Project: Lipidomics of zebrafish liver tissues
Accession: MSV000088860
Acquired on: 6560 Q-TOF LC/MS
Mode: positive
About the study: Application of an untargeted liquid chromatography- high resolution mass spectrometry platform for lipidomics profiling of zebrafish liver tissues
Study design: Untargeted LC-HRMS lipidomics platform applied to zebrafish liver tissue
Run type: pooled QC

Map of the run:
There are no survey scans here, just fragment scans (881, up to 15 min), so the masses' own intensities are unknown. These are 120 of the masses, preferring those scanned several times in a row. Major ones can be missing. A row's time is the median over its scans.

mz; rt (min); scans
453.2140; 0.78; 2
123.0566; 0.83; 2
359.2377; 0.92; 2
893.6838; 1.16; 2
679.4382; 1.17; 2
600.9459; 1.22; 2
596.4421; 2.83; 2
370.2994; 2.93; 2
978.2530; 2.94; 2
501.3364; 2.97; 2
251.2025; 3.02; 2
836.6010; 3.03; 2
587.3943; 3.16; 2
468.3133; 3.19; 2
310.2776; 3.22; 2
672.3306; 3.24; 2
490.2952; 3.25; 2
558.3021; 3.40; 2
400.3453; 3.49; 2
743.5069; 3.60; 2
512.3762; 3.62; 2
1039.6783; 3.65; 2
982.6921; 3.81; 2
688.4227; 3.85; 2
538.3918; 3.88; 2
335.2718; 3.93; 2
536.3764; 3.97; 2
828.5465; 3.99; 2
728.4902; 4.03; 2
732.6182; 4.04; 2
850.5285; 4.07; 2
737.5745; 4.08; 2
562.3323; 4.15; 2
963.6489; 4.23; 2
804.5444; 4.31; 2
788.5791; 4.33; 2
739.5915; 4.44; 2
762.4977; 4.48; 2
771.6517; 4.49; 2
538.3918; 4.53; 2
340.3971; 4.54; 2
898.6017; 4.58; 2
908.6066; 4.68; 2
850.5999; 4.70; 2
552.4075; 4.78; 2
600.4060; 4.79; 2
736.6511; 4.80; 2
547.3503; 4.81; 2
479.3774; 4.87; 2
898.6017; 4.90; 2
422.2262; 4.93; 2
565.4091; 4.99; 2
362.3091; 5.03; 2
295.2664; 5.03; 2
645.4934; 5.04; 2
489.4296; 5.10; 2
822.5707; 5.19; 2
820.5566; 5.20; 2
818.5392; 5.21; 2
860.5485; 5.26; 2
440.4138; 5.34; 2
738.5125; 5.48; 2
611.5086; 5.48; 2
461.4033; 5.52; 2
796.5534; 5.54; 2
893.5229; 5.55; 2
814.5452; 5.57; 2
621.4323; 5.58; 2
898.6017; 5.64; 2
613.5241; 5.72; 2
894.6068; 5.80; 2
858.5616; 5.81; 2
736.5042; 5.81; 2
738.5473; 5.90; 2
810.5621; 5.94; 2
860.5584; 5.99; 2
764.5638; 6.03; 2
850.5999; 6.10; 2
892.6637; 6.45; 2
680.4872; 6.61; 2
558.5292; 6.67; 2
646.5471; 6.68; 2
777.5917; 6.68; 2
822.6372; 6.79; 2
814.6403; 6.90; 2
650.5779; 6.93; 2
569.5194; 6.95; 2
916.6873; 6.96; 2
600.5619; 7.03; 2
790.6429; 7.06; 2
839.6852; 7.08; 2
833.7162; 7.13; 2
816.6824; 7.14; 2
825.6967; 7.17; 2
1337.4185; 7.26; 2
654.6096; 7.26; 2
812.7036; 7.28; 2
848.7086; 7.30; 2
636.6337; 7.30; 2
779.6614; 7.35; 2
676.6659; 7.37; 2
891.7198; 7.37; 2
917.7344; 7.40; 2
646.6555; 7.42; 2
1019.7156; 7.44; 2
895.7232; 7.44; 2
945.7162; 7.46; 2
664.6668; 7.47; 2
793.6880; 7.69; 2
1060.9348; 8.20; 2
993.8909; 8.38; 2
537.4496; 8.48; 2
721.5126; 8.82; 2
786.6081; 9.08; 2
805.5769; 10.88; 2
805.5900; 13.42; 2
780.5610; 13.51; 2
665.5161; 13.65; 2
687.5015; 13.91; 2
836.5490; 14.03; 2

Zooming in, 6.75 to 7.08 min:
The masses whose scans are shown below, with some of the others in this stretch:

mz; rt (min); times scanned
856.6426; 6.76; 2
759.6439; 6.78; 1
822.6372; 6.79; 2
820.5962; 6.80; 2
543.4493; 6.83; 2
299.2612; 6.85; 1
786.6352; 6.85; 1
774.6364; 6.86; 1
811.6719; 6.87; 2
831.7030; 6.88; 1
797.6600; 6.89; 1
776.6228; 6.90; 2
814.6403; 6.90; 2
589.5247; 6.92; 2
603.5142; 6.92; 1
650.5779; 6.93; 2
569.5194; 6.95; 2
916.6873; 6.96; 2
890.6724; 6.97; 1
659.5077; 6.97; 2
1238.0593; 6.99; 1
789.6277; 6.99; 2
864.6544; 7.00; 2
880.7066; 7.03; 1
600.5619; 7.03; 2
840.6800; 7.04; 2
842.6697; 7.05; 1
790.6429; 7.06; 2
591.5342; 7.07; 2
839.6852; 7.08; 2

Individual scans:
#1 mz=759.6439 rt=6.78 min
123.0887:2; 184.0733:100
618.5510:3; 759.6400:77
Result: Lipid: SM 38:1;O2 (C43H87N2O6P, [M+H]+).
Annotated peaks: 184.0733 = C5H15NO4P+; 759.6400 = C43H88N2O6P+ precursor

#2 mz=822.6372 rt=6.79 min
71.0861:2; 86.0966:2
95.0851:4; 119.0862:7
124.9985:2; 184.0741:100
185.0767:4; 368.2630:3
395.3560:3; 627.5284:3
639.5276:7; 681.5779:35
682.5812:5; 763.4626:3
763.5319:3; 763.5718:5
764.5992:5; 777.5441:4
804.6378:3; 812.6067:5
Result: Likely the lipid PC O-40:5 (C48H88NO7P, [M+H]+). A better scan would help confirm this.
Annotated peaks: 95.0851 = C7H11+; 119.0862 = C9H11+; 184.0741 = C5H15NO4P+; 639.5276 = C35H76O7P+; 764.5992 = C45H83NO6P+ loss of C3H6O

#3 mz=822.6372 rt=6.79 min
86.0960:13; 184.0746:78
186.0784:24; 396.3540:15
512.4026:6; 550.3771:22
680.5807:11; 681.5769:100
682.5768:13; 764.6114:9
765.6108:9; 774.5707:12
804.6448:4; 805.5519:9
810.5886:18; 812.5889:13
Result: [M+H]+ of PC O-40:5, C48H88NO7P. A better scan would help confirm this.
Annotated peaks: 86.0960 = C5H12N+; 184.0746 = C12H10NO+; 550.3771 = C32H55O5P+•; 765.6108 = C46H86O6P+ loss of C2H3NO

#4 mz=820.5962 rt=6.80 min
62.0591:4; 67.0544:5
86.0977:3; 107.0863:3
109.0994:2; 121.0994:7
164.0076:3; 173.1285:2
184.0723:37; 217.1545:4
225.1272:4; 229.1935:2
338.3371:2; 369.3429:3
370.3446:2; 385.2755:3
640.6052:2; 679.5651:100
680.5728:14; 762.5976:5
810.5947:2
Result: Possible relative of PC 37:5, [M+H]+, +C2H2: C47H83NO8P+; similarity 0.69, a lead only.

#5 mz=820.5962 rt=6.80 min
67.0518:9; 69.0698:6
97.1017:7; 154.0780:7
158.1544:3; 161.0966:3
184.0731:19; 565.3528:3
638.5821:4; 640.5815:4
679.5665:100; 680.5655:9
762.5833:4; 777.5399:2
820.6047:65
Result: Level 3: PE 42:6 | C47H82NO8P | [M+H]+.
Annotated peaks: 69.0698 = C5H9+; 97.1017 = C7H13+; 679.5665 = C45H75O4+

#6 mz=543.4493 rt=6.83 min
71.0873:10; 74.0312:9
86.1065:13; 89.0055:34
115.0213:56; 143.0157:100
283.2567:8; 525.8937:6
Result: [M+H]+ of C32H62O4S; a weak lead is dodecyl 3-(3-oxo-3-tetradecoxypropyl)sulfanylpropanoate, CCCCCCCCCCCCCCOC(=O)CCSCCC(=O)OCCCCCCCCCCCC or something close to it. A better scan would help confirm this.
Annotated peaks: 89.0055 = C3H5OS+; 115.0213 = C5H7OS+; 143.0157 = C6H7O2S+

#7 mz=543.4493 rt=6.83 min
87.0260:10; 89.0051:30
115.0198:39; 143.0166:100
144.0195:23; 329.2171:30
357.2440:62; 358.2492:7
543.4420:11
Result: [M+H]+ of C32H62O4S; a weak lead is dodecyl 3-(3-oxo-3-tetradecoxypropyl)sulfanylpropanoate, CCCCCCCCCCCCCCOC(=O)CCSCCC(=O)OCCCCCCCCCCCC or something close to it. Class: Carboxylic acids and derivatives.
Annotated peaks: 87.0260 = C4H7S+; 89.0051 = C3H5OS+; 143.0166 = C6H7O2S+; 357.2440 = C20H37O3S+; 543.4420 = C32H63O4S+ precursor

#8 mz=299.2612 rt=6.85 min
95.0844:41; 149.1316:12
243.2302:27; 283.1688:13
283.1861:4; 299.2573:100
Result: C18H35O3+; most likely C18H34O3 as [M+H]+. No structure assigned.
Annotated peaks: 95.0844 = C7H11+; 149.1316 = C11H17+; 243.2302 = C15H31O2+ loss of C3H4O; 299.2573 = C18H35O3+ precursor

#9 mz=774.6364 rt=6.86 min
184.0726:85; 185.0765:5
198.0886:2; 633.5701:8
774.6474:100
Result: Tentatively the lipid PC O-36:2 (C44H86NO7P, [M+H]+). What was isolated is the M+2 isotope of that ion.

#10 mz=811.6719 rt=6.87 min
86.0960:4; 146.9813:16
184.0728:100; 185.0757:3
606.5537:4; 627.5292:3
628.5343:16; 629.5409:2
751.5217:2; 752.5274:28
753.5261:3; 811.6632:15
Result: [M+H]+ of SM 42:3;O2, C47H91N2O6P.
Annotated peaks: 86.0960 = C5H12N+; 184.0728 = C5H15NO4P+; 811.6632 = C47H92N2O6P+ precursor

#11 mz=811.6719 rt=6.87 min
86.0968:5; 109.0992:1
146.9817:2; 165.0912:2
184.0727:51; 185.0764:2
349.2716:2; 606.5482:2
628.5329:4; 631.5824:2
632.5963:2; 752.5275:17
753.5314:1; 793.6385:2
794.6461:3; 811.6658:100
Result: [M+H]+ of SM 42:3;O2, C47H91N2O6P.
Annotated peaks: 86.0968 = C5H12N+; 184.0727 = C5H15NO4P+; 794.6461 = C47H89NO6P+ loss of NH3; 811.6658 = C47H92N2O6P+ precursor

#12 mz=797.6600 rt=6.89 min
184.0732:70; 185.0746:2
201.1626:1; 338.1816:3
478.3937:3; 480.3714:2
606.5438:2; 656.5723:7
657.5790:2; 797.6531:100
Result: Ion formula C46H90N2O6P+; adduct and structure open. Class: Sphingolipids.
Annotated peaks: 184.0732 = C5H15NO4P+; 656.5723 = C39H79NO4P+; 797.6531 = C46H90N2O6P+ precursor

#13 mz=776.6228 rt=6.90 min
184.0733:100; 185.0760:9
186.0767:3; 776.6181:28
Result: Fragments are those of a phosphatidylcholine. Mass fits PC 35:0, C43H86NO8P, as [M+H]+.
Annotated peaks: 184.0733 = C5H15NO4P+; 776.6181 = C43H87NO8P+ precursor

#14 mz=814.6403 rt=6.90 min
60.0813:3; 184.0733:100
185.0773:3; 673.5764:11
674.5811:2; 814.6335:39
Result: Lipid: PC 38:2 (C46H88NO8P, [M+H]+).
Annotated peaks: 184.0733 = C5H15NO4P+; 673.5764 = C43H77O5+; 814.6335 = C46H89NO8P+ precursor

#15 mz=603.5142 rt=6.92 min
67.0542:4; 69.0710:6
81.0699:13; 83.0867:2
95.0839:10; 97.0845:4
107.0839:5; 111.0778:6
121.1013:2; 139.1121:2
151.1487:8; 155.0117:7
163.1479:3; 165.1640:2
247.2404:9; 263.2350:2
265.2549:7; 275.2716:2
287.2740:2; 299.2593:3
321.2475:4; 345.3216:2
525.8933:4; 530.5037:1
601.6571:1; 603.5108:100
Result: Fragments with one fitting formula: 165.1640 C12H21+, 163.1479 C12H19+, 151.1487 C11H19+, 139.1121 C9H15O+, 121.1013 C9H13+, 81.0699 C6H9+, 67.0542 C5H7+. Candidate ion formulas, none certain: C40H68NaO2+, score 0.10.

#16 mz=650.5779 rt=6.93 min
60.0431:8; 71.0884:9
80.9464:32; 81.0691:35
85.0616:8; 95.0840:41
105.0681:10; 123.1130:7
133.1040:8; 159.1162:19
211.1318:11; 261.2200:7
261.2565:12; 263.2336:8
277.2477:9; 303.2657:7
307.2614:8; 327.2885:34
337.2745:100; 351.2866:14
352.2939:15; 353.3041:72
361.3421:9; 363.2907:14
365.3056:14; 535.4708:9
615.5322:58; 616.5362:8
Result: Lipid: DG 37:3 (C40H72O5, [M+NH4]+).
Annotated peaks: 81.0691 = C6H9+; 159.1162 = C12H15+; 211.1318 = C12H19O3+; 261.2200 = C18H29O+; 261.2565 = C19H33+; 307.2614 = C20H35O2+; 327.2885 = C20H39O3+; 337.2745 = C21H37O3+; 351.2866 = C22H39O3+; 353.3041 = C22H41O3+; 363.2907 = C23H39O3+; 365.3056 = C23H41O3+; 535.4708 = C34H63O4+; 615.5322 = C40H71O4+ loss of H2O + NH3

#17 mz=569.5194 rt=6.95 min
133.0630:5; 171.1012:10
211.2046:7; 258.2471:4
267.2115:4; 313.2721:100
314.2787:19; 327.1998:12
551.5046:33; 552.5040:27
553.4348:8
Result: C35H69O5+; most likely C35H68O5 as [M+H]+. No structure assigned. Class: Glycerolipids.
Annotated peaks: 171.1012 = C9H15O3+; 211.2046 = C14H27O+; 267.2115 = C20H27+; 313.2721 = C19H37O3+; 551.5046 = C35H67O4+ loss of H2O

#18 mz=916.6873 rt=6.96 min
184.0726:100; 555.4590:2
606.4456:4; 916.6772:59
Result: [M+H]+ of PC 46:7, C54H94NO8P (rule-based lipid annotation).
Annotated peaks: 184.0726 = C5H15NO4P+; 916.6772 = C54H95NO8P+ precursor

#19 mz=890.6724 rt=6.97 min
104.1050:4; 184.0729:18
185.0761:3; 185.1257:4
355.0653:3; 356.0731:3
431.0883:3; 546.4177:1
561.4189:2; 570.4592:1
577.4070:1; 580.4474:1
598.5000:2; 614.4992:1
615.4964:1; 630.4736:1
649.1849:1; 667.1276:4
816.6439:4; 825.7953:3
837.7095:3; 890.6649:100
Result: PC 44:6, C52H92NO8P, [M+H]+; phosphatidylcholine by its class-specific fragments.
Annotated peaks: 184.0729 = C5H15NO4P+; 546.4177 = C33H56NO5+; 580.4474 = C34H63NO4P+; 615.4964 = C39H67O5+; 890.6649 = C52H93NO8P+ precursor

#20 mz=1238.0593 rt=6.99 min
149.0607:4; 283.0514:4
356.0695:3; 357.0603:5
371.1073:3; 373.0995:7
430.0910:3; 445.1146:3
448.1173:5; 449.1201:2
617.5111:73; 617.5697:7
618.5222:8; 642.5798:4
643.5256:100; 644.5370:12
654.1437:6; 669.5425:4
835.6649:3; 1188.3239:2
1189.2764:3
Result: Tentative composition C78H141O10+. Another ion of the same compound would help confirm this. Much of the strong signal is not assigned to this ion.

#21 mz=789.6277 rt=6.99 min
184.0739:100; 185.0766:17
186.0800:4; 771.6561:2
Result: Likely the lipid PC 36:1 (C44H86NO8P, [M+H]+). What was isolated is the M+1 isotope of that ion.

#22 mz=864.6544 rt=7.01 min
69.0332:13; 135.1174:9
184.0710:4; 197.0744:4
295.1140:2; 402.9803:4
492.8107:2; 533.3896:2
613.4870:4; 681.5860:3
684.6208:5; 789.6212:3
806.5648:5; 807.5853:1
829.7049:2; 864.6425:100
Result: Likely the lipid PC 40:2 (C48H92NO8P, [M+Na]+). Another ion of the same compound would help confirm this.
Annotated peaks: 69.0332 = C4H5O+; 135.1174 = C10H15+; 806.5648 = C44H82NNaO8P+ loss of C4H10; 807.5853 = C45H85NaO8P+ loss of C3H7N; 864.6425 = C48H92NNaO8P+ precursor

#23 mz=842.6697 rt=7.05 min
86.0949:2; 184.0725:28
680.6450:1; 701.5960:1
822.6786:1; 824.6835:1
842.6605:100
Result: Appears at about the same time as scan 22, and together they fit one molecule, C48H92NO8P, as [M+Na]+ there and [M+H]+ here. Level 3: PC 40:2 | C48H92NO8P | [M+H]+.
Annotated peaks: 184.0725 = C5H15NO4P+; 842.6605 = C48H93NO8P+ precursor

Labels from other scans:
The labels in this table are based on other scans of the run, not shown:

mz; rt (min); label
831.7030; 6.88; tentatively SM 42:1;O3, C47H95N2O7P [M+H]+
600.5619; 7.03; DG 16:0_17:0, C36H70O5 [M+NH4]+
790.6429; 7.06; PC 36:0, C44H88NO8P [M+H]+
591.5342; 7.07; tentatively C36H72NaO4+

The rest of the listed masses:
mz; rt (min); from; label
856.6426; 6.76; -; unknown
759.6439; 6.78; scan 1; SM 38:1;O2, C43H87N2O6P [M+H]+
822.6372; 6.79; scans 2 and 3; likely PC O-40:5, C48H88NO7P [M+H]+
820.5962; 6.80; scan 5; PE 42:6, C47H82NO8P [M+H]+
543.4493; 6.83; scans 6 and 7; tentatively dodecyl 3-(3-oxo-3-tetradecoxypropyl)sulfanylpropanoate or an isomer, C32H62O4S [M+H]+, usually a lab contaminant
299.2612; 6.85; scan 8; probably C18H34O3 [M+H]+
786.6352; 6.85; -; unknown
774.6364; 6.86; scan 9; perhaps an isotope peak of C44H87NO7P+
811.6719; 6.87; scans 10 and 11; SM 42:3;O2, C47H91N2O6P [M+H]+
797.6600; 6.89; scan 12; C46H90N2O6P+
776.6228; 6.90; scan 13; PC 35:0, C43H86NO8P [M+H]+
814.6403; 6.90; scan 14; PC 38:2, C46H88NO8P [M+H]+
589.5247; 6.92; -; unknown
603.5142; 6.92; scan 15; unknown
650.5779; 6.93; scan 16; DG 37:3, C40H72O5 [M+NH4]+
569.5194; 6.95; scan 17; probably C35H68O5 [M+H]+
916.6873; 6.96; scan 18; PC 46:7, C54H94NO8P [M+H]+
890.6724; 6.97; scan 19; PC 44:6, C52H92NO8P [M+H]+
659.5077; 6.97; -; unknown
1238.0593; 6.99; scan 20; tentatively C78H141O10+ (the spectrum may be mixed)
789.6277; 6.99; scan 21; perhaps an isotope peak of C44H87NO8P+
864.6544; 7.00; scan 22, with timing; probably [M+Na]+ of the molecule that gives 842.6697 (PC 40:2)
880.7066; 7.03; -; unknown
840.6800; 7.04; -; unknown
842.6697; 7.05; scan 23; PC 40:2, C48H92NO8P [M+H]+
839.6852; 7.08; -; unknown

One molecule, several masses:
- At 7.05 min, 2 masses probably come from one molecule, PC 40:2 (C48H92NO8P): 842.6697 [M+H]+ and 864.6544 [M+Na]+.